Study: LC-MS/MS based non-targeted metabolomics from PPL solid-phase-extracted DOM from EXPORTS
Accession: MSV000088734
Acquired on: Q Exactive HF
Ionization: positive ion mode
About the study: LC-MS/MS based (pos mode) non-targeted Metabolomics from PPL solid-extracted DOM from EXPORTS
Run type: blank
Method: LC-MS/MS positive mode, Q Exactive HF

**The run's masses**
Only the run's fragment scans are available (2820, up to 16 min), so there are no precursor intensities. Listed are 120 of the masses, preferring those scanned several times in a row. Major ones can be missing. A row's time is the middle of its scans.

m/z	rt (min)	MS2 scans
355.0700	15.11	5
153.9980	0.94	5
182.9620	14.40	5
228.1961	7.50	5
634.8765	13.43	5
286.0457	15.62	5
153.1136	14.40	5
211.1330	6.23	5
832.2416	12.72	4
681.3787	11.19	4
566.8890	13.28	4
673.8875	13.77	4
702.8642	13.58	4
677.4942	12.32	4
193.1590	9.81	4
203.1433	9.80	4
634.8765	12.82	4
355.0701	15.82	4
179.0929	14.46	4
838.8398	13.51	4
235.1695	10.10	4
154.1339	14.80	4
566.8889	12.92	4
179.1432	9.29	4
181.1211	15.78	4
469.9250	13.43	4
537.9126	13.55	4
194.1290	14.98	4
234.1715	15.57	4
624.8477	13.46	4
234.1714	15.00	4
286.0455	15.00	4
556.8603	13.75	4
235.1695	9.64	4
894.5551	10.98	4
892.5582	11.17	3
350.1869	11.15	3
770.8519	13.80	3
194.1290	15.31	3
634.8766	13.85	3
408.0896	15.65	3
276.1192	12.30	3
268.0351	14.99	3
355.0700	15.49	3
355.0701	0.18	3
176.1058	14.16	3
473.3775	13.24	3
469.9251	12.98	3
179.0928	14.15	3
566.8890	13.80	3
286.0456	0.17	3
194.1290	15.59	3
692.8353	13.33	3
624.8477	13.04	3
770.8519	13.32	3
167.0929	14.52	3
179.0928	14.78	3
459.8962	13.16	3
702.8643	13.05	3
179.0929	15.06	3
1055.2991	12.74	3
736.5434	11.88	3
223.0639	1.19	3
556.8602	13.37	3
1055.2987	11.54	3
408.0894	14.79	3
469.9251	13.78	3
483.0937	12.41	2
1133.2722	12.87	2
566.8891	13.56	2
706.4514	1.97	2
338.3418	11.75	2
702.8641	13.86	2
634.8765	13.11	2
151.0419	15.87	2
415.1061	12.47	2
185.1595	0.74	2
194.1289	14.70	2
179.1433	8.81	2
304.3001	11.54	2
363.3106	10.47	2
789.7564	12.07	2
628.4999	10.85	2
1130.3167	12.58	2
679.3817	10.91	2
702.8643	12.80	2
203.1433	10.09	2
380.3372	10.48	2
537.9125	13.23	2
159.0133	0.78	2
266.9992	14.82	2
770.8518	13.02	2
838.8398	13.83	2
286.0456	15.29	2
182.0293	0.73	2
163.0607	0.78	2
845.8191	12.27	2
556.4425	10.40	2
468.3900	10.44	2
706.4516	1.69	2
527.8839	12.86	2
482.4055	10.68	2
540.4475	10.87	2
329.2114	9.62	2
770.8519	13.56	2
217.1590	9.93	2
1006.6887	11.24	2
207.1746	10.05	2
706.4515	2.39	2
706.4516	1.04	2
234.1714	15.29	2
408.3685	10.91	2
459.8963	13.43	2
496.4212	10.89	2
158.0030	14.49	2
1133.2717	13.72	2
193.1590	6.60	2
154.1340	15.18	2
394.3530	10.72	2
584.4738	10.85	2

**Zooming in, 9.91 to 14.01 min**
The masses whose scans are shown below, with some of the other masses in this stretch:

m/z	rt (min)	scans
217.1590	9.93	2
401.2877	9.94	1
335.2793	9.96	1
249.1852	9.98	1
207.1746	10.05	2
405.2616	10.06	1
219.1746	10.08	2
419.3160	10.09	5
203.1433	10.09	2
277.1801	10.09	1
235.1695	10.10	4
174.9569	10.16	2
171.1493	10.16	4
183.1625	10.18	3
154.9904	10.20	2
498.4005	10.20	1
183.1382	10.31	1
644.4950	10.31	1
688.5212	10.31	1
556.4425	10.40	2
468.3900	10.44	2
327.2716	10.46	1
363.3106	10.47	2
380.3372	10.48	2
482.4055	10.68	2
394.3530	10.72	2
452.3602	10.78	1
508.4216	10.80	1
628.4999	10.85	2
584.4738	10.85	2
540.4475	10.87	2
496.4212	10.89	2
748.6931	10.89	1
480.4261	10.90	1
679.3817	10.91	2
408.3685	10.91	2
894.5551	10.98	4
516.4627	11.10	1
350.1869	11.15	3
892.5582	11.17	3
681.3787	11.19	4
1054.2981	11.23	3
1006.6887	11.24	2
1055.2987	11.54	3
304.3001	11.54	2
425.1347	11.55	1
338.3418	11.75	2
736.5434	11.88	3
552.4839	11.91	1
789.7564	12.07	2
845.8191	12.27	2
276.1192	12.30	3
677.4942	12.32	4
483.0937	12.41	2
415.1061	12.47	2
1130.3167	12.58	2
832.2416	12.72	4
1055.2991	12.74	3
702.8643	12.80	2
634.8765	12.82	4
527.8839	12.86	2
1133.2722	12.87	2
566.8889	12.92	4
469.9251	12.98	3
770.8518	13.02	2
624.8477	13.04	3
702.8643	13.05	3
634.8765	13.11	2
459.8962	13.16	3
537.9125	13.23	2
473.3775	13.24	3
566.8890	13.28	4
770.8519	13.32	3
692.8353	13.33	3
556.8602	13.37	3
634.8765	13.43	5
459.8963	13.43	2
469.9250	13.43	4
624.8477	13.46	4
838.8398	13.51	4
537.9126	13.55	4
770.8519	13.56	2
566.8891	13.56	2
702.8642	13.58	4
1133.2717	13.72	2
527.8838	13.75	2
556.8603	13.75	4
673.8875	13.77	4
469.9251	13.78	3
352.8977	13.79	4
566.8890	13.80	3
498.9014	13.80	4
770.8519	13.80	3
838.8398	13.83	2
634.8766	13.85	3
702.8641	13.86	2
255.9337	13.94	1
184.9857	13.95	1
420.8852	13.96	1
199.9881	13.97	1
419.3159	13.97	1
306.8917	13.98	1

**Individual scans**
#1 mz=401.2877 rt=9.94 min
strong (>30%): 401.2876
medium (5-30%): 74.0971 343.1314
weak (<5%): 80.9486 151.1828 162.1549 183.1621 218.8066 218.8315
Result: The ion is C20H42NaO6+. Another ion of the same compound would help confirm this.

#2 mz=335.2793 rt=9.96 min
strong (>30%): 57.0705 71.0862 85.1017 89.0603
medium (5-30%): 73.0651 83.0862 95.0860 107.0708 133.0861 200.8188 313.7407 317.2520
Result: Tentatively 2-[2-[2-(2-decoxyethoxy)ethoxy]ethoxy]ethanol, CCCCCCCCCCOCCOCCOCCOCCO or a related isomer (C18H38O5, [M+H]+). Confidence 0.68.
Fragment ions:
  m/z 57.0705 C4H9+
  m/z 71.0862 C5H11+
  m/z 73.0651 C4H9O+
  m/z 83.0862 C6H11+
  m/z 85.1017 C6H13+
  m/z 95.0860 C7H11+
  m/z 107.0708 C4H11O3+

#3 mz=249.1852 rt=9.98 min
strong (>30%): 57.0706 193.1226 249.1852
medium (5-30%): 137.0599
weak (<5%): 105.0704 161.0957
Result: Likely 3',5'-Bis(tert-butyl)-4'-hydroxyacetophenone, CC(=O)c1cc(C(C)(C)C)c(O)c(C(C)(C)C)c1 (C16H24O2, [M+H]+). Confidence 0.76.
Fragment ions:
  m/z 57.0706 C4H9+ (C12H16O2 lost)
  m/z 105.0704 C8H9+ (C8H16O2 lost)
  m/z 137.0599 C8H9O2+ (C8H16 lost)
  m/z 193.1226 C12H17O2+ (C4H8 lost)
  m/z 249.1852 C16H25O2+ precursor
Structure candidates for C16H24O2 [M+H]+, most likely first:
  3',5'-Bis(tert-butyl)-4'-hydroxyacetophenone, CC(=O)c1cc(C(C)(C)C)c(O)c(C(C)(C)C)c1: 76%
  1-(3,5-ditert-butyl-2-hydroxyphenyl)ethanone, CC(=O)c1cc(C(C)(C)C)cc(C(C)(C)C)c1O: 3%
  7-tert-butyl-2,2,8-trimethyl-3,4-dihydrochromen-6-ol, Cc1c2c(cc(O)c1C(C)(C)C)CCC(C)(C)O2: 3%
  none of these: 18%

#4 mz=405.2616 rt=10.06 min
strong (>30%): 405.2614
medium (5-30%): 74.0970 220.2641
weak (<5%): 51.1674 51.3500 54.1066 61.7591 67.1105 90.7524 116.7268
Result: The ion is C22H38NaO5+. Another ion of the same compound would help confirm this.

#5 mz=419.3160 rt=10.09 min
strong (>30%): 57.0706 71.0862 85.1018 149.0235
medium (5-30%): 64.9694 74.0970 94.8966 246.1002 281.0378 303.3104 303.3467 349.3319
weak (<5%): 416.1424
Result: Likely formula C26H42O4 ([M+H]+, ion C26H43O4+). Confidence 0.96.
Fragment ions:
  m/z 57.0706 C4H9+
  m/z 71.0862 C5H11+
  m/z 85.1018 C6H13+
  m/z 149.0235 C8H5O3+

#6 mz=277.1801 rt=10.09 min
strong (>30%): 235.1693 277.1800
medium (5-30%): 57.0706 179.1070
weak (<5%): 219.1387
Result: Tentatively (2,6-ditert-butyl-4-formylphenyl) acetate, CC(=O)Oc1c(C(C)(C)C)cc(C=O)cc1C(C)(C)C or a related isomer (C17H24O3, [M+H]+). Confidence 0.51.
Fragment ions:
  m/z 57.0706 C4H9+
  m/z 179.1070 C11H15O2+ (C6H10O lost)
  m/z 235.1693 C15H23O2+ (C2H2O lost)
  m/z 277.1800 C17H25O3+ precursor
Structure candidates for C17H24O3 [M+H]+, most likely first:
  (2,6-ditert-butyl-4-formylphenyl) acetate, CC(=O)Oc1c(C(C)(C)C)cc(C=O)cc1C(C)(C)C: 38%
  (2,4-ditert-butyl-6-formylphenyl) acetate, CC(=O)Oc1c(C=O)cc(C(C)(C)C)cc1C(C)(C)C: 5%
  (3,6-ditert-butyl-2-formylphenyl) acetate, CC(=O)Oc1c(C(C)(C)C)ccc(C(C)(C)C)c1C=O: 3%
  CC(=O)OC=C1C=C(C(C)(C)C)C(=O)C(C(C)(C)C)=C1: 3%
  none of these: 51%

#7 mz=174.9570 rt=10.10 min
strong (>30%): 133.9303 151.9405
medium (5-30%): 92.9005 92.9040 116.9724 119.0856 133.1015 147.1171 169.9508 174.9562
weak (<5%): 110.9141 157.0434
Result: Likely inorganic or metal-containing ion. Confidence 0.80.

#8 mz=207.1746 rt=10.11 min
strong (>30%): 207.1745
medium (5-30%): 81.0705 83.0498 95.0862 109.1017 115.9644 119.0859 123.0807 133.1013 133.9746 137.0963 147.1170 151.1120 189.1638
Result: Likely formula C14H22O ([M+H]+, ion C14H23O+). Confidence 0.75.
Fragment ions:
  m/z 81.0705 C6H9+ (C8H14O lost)
  m/z 83.0498 C5H7O+ (C9H16 lost)
  m/z 95.0862 C7H11+ (C7H12O lost)
  m/z 109.1017 C8H13+ (C6H10O lost)
  m/z 119.0859 C9H11+ (C5H12O lost)
  m/z 123.0807 C8H11O+ (C6H12 lost)
  m/z 133.1013 C10H13+ (C4H10O lost)
  m/z 137.0963 C9H13O+ (C5H10 lost)
  m/z 147.1170 C11H15+ (C3H8O lost)
  m/z 151.1120 C10H15O+ (C4H8 lost)
  m/z 189.1638 C14H21+ (H2O lost)
  m/z 207.1745 C14H23O+ precursor

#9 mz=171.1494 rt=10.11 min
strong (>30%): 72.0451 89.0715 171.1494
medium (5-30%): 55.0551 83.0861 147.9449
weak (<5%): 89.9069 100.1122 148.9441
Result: Likely formula C9H18N2O ([M+H]+, ion C9H19N2O+). Confidence 0.89.
Fragment ions:
  m/z 55.0551 C4H7+ (C5H12N2O lost)
  m/z 72.0451 C3H6NO+ (C6H13N lost)
  m/z 83.0861 C6H11+ (C3H8N2O lost)
  m/z 89.0715 C3H9N2O+ (C6H10 lost)
  m/z 171.1494 C9H19N2O+ precursor
Structure candidates for C9H18N2O [M+H]+, most likely first:
  3-Cyclohexyl-1,1-dimethylurea, CN(C)C(=O)NC1CCCCC1: 14%
  none of these: 86%

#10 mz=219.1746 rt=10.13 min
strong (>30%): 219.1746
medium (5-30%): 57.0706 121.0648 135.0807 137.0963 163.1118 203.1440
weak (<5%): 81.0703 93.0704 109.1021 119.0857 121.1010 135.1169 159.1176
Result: Likely formula C15H22O ([M+H]+, ion C15H23O+). Confidence 0.85.
Fragment ions:
  m/z 57.0706 C4H9+ (C11H14O lost)
  m/z 81.0703 C6H9+ (C9H14O lost)
  m/z 93.0704 C7H9+ (C8H14O lost)
  m/z 109.1021 C8H13+ (C7H10O lost)
  m/z 119.0857 C9H11+ (C6H12O lost)
  m/z 121.0648 C8H9O+ (C7H14 lost)
  m/z 121.1010 C9H13+ (C6H10O lost)
  m/z 135.0807 C9H11O+ (C6H12 lost)
  m/z 135.1169 C10H15+ (C5H8O lost)
  m/z 137.0963 C9H13O+ (C6H10 lost)
  m/z 159.1176 C12H15+ (C3H8O lost)
  m/z 163.1118 C11H15O+ (C4H8 lost)
  m/z 203.1440 C14H19O+ (CH4 lost)
  m/z 219.1746 C15H23O+ precursor
Structure candidates for C15H22O [M+H]+, most likely first:
  Nootkatone, C=C(C)C1CCC2=CC(=O)CC(C)C2(C)C1: 19%
  CC(C)(C)C=CC1=CC(=O)C2CC1C2(C)C: 4%
  none of these: 77%

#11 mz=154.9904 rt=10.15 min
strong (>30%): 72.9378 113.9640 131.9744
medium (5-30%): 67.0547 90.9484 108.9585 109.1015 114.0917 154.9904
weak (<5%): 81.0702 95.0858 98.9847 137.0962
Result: Likely inorganic or metal-containing ion. Confidence 0.80.

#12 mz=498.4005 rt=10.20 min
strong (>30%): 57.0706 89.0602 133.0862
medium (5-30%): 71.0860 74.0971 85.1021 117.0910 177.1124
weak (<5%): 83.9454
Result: Tentatively CCCCCCCCCCCOCCOCCOCCOCCOCCOCCOCCO or a related isomer (C25H52O8, [M+NH4]+). Confidence 0.69. Likely class: Organooxygen compounds.
Fragment ions:
  m/z 57.0706 C4H9+
  m/z 71.0860 C5H11+
  m/z 85.1021 C6H13+
  m/z 89.0602 C4H9O2+
  m/z 117.0910 C6H13O2+
  m/z 133.0862 C6H13O3+
  m/z 177.1124 C8H17O4+

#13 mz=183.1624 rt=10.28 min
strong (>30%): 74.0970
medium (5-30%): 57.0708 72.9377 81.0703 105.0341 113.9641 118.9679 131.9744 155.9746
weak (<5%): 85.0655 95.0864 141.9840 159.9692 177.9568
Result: Small ions: 74.0970 C4H12N+. Formula: undetermined. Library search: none.

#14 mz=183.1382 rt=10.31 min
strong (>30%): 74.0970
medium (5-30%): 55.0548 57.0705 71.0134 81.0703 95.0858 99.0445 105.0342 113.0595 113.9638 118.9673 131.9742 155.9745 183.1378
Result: Tentative composition C11H19O2+. Much of the strong signal is not assigned to this ion.

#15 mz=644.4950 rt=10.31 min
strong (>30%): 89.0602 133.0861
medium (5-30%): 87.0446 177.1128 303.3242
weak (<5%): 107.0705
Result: Tentatively CCCCCCCCCCCCOCCOCCOCCOCCOCCOCCOCCOCCOCCOCCO or a related isomer (C32H66O11, [M+NH4]+). Confidence 0.65.
Fragment ions:
  m/z 87.0446 C4H7O2+
  m/z 89.0602 C4H9O2+
  m/z 133.0861 C6H13O3+
  m/z 177.1128 C8H17O4+

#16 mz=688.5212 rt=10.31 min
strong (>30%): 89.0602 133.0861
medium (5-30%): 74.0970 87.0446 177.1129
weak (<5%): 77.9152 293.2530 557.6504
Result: Likely formula C34H70O12 ([M+NH4]+, ion C34H74NO12+). Confidence 0.86. Likely class: Organooxygen compounds.
Fragment ions:
  m/z 87.0446 C4H7O2+
  m/z 89.0602 C4H9O2+
  m/z 133.0861 C6H13O3+
  m/z 177.1129 C8H17O4+
Structure candidates for C34H70O12 [M+NH4]+, most likely first:
  CCCCCCCCCCCCOCCOCCOCCOCCOCCOCCOCCOCCOCCOCCOCCO: 36%
  CCCCCCCCCCC(C)OCCOCCOCCOCCOCCOCCOCCOCCOCCOCCOCCO (in silico): 4%
  none of these: 60%

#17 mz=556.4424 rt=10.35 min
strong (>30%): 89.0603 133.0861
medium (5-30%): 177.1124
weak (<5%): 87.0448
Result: Likely Octaethylene glycol monododecyl ether, CCCCCCCCCCCCOCCOCCOCCOCCOCCOCCOCCOCCO or a close isomer (C28H58O9, [M+NH4]+). Confidence 0.71.
Fragment ions:
  m/z 87.0448 C4H7O2+
  m/z 89.0603 C4H9O2+
  m/z 133.0861 C6H13O3+
  m/z 177.1124 C8H17O4+

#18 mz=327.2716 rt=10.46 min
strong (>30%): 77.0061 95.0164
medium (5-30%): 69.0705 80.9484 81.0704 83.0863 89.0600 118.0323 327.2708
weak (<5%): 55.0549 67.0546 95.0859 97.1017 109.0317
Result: Small ions: 89.0600 C4H9O2+, 83.0863 C6H11+, 81.0704 C6H9+, 69.0705 C5H9+. Formula: undetermined. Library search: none.

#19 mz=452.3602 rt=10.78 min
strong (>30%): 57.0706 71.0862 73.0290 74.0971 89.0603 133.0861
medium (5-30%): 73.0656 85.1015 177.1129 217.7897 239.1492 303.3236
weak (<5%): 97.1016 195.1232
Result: Tentative composition C23H50NO7+. Confidence 0.53.
Fragment ions:
  m/z 57.0706 C4H9+
  m/z 71.0862 C5H11+
  m/z 73.0290 C3H5O2+
  m/z 73.0656 C4H9O+
  m/z 85.1015 C6H13+
  m/z 89.0603 C4H9O2+
  m/z 133.0861 C6H13O3+
  m/z 177.1129 C8H17O4+
  m/z 195.1232 C8H19O5+
  m/z 239.1492 C10H23O6+

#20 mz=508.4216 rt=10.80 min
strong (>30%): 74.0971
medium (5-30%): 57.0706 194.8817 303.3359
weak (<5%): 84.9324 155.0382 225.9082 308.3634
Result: Tentative composition C27H58NO7+. Another ion of the same compound would help confirm this. Confidence 0.64.
Fragment ions:
  m/z 57.0706 C4H9+
  m/z 74.0971 C4H12N+

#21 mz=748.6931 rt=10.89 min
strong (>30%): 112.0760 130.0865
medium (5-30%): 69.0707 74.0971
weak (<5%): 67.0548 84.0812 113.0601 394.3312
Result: Small ions: 130.0865 C6H12NO2+, 112.0760 C6H10NO+, 74.0971 C4H12N+. Tentative formulas, best first: C46H90N3O4+, score 0.36. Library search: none.

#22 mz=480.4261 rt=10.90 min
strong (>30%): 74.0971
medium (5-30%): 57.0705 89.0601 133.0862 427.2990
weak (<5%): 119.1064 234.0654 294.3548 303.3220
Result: Tentative composition C26H58NO6+. Confidence 0.87.
Fragment ions:
  m/z 57.0705 C4H9+
  m/z 119.1064 C6H15O2+

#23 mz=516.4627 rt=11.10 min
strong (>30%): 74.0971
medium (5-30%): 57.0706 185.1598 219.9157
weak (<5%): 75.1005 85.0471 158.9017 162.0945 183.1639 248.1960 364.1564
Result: Tentative composition C30H62NO5+. A better scan would help confirm this. Confidence 0.81.
Fragment ions:
  m/z 57.0706 C4H9+
  m/z 74.0971 C4H12N+

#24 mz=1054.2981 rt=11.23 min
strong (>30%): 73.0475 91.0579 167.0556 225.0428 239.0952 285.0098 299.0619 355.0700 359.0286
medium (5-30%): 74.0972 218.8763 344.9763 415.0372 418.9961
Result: Likely siloxane background ion. Confidence 0.95.

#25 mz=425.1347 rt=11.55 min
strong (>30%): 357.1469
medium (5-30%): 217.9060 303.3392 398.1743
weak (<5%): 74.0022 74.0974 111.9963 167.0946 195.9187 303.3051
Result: Tentative formulas, best first: C22H21N2O7+, score 0.43. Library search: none.

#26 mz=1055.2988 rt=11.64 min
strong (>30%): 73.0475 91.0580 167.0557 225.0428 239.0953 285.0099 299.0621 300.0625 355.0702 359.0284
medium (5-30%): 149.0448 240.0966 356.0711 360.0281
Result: Likely siloxane background ion. Confidence 0.95.

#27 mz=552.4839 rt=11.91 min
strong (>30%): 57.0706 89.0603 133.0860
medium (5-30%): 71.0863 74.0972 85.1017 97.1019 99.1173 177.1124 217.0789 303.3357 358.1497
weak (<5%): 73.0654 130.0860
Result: Tentatively CCCCCCCCCCCCCCCCCCOCCOCCOCCOCCOCCOCCO or a related isomer (C30H62O7, [M+NH4]+). Confidence 0.63. Likely class: Organooxygen compounds.
Fragment ions:
  m/z 57.0706 C4H9+
  m/z 71.0863 C5H11+
  m/z 85.1017 C6H13+
  m/z 97.1019 C7H13+
  m/z 99.1173 C7H15+

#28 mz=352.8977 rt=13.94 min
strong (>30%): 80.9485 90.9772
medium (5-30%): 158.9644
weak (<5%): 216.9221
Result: Likely inorganic or metal-containing ion. Confidence 0.80.

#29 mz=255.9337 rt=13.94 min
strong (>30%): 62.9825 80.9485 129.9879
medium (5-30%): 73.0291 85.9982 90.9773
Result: Likely inorganic or metal-containing ion. Confidence 0.80.

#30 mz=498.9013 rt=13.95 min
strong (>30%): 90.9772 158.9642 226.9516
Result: Likely salt cluster ion. Confidence 0.96.

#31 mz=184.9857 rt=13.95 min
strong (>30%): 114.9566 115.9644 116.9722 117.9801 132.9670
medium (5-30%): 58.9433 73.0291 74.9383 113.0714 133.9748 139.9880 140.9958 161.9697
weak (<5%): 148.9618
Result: Likely inorganic or metal-containing ion. Confidence 0.80.

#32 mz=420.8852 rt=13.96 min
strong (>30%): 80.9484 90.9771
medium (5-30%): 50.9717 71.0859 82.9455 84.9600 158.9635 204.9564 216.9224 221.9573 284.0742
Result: Likely inorganic or metal-containing ion. Confidence 0.80.

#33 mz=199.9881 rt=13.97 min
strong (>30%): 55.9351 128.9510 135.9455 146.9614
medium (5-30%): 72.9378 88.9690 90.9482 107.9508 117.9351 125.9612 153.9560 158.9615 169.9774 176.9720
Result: Likely inorganic or metal-containing ion. Confidence 0.80.

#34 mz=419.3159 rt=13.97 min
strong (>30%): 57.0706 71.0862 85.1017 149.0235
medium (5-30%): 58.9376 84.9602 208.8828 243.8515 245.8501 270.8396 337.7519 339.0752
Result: Likely formula C26H42O4 ([M+H]+, ion C26H43O4+). Confidence 0.96.
Fragment ions:
  m/z 57.0706 C4H9+
  m/z 71.0862 C5H11+
  m/z 85.1017 C6H13+
  m/z 149.0235 C8H5O3+

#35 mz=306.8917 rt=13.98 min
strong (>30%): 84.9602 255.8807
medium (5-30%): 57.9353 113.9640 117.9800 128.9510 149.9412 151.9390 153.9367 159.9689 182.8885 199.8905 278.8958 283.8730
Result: Likely inorganic or metal-containing ion. Confidence 0.80.

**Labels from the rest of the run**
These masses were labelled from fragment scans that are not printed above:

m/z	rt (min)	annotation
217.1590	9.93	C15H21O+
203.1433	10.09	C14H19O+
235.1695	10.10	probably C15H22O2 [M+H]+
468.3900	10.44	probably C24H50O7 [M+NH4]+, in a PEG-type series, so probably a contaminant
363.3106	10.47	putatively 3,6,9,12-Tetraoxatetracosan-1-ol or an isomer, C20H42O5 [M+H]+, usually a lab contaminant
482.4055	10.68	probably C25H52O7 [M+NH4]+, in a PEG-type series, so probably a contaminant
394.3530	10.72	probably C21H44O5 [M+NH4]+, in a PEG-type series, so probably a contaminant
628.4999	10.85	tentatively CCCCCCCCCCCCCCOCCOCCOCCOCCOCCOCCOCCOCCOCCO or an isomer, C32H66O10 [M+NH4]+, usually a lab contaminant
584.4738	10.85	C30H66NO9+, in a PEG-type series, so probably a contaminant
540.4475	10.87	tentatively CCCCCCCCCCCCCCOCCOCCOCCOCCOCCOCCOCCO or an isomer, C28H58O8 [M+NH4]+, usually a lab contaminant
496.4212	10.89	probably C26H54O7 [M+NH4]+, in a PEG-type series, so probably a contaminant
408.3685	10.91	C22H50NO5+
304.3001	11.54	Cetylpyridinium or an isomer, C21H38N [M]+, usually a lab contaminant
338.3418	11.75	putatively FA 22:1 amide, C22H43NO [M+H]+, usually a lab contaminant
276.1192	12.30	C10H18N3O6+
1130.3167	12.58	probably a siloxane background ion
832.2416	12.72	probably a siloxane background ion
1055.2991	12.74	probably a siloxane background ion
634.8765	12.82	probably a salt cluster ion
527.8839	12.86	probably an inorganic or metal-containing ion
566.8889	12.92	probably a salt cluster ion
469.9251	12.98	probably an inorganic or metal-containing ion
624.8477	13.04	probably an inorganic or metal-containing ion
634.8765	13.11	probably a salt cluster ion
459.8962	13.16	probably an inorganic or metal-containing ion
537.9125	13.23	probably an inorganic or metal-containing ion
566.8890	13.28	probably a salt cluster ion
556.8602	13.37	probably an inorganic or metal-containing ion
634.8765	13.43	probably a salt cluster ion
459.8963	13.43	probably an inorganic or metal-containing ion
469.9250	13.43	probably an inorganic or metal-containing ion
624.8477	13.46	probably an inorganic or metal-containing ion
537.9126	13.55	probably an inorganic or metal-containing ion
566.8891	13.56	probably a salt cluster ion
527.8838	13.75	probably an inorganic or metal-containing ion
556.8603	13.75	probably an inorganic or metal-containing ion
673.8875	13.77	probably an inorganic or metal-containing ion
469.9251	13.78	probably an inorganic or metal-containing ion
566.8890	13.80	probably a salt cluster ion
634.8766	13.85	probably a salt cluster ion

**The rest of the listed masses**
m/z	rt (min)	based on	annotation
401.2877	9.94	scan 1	probably C20H42NaO6+
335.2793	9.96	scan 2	tentatively 2-[2-[2-(2-decoxyethoxy)ethoxy]ethoxy]ethanol or an isomer, C18H38O5 [M+H]+, usually a lab contaminant
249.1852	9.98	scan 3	likely 3',5'-Bis(tert-butyl)-4'-hydroxyacetophenone, C16H24O2 [M+H]+, usually a lab contaminant
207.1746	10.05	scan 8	probably C14H22O [M+H]+
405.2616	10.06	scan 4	probably C22H38NaO5+
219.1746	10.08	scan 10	probably C15H22O [M+H]+
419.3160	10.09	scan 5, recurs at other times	probably C26H42O4 [M+H]+ (perhaps background, or a peak's tail)
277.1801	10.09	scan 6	tentatively (2,6-ditert-butyl-4-formylphenyl) acetate or an isomer, C17H24O3 [M+H]+, usually a lab contaminant
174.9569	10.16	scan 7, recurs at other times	probably an inorganic or metal-containing ion (perhaps background, or a peak's tail)
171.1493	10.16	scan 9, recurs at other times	probably C9H18N2O [M+H]+ (perhaps background, or a peak's tail)
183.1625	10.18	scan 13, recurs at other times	unknown (perhaps background, or a peak's tail)
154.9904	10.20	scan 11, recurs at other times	probably an inorganic or metal-containing ion (perhaps background, or a peak's tail)
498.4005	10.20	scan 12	tentatively CCCCCCCCCCCOCCOCCOCCOCCOCCOCCOCCO or an isomer, C25H52O8 [M+NH4]+, usually a lab contaminant
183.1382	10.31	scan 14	tentatively C11H19O2+ (the spectrum may be mixed)
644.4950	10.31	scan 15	tentatively CCCCCCCCCCCCOCCOCCOCCOCCOCCOCCOCCOCCOCCOCCO or an isomer, C32H66O11 [M+NH4]+, usually a lab contaminant
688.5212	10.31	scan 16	probably C34H70O12 [M+NH4]+, in a PEG-type series, so probably a contaminant
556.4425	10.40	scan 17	likely Octaethylene glycol monododecyl ether or an isomer, C28H58O9 [M+NH4]+, usually a lab contaminant
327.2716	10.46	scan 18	unknown
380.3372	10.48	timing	probably [M+NH4]+ of the molecule that gives 363.3106 (putatively 3,6,9,12-Tetraoxatetracosan-1-ol or an isomer), usually a lab contaminant
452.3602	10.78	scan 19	tentatively C23H50NO7+
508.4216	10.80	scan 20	tentatively C27H58NO7+
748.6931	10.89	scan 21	unknown
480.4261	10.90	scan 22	tentatively C26H58NO6+
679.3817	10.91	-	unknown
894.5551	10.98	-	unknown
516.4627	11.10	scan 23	tentatively C30H62NO5+
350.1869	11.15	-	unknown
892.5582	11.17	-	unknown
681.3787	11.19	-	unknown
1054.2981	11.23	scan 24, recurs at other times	probably a siloxane background ion (perhaps background, or a peak's tail)
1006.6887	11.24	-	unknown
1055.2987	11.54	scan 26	probably a siloxane background ion
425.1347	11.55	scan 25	unknown
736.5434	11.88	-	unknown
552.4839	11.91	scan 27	tentatively CCCCCCCCCCCCCCCCCCOCCOCCOCCOCCOCCOCCO or an isomer, C30H62O7 [M+NH4]+, usually a lab contaminant
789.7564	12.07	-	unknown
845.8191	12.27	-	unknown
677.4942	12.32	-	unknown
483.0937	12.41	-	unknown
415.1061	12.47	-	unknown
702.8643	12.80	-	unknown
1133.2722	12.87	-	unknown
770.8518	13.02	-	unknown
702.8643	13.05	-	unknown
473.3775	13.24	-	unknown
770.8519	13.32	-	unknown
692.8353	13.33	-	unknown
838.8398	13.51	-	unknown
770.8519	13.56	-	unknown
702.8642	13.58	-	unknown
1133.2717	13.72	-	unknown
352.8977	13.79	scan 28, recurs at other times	probably an inorganic or metal-containing ion (perhaps background, or a peak's tail)
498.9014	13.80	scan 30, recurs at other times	probably a salt cluster ion (perhaps background, or a peak's tail)
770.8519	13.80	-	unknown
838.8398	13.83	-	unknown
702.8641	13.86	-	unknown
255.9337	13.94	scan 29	probably an inorganic or metal-containing ion
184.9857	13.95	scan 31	probably an inorganic or metal-containing ion
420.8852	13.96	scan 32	probably an inorganic or metal-containing ion
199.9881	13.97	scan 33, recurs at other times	probably an inorganic or metal-containing ion (perhaps background, or a peak's tail)
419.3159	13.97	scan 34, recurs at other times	probably C26H42O4 [M+H]+ (perhaps background, or a peak's tail)
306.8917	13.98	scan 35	probably an inorganic or metal-containing ion

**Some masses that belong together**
- At 10.47 min, 2 masses probably come from one molecule, putatively 3,6,9,12-Tetraoxatetracosan-1-ol or an isomer (C20H42O5), usually a lab contaminant: 363.3106 [M+H]+ and 380.3372 [M+NH4]+.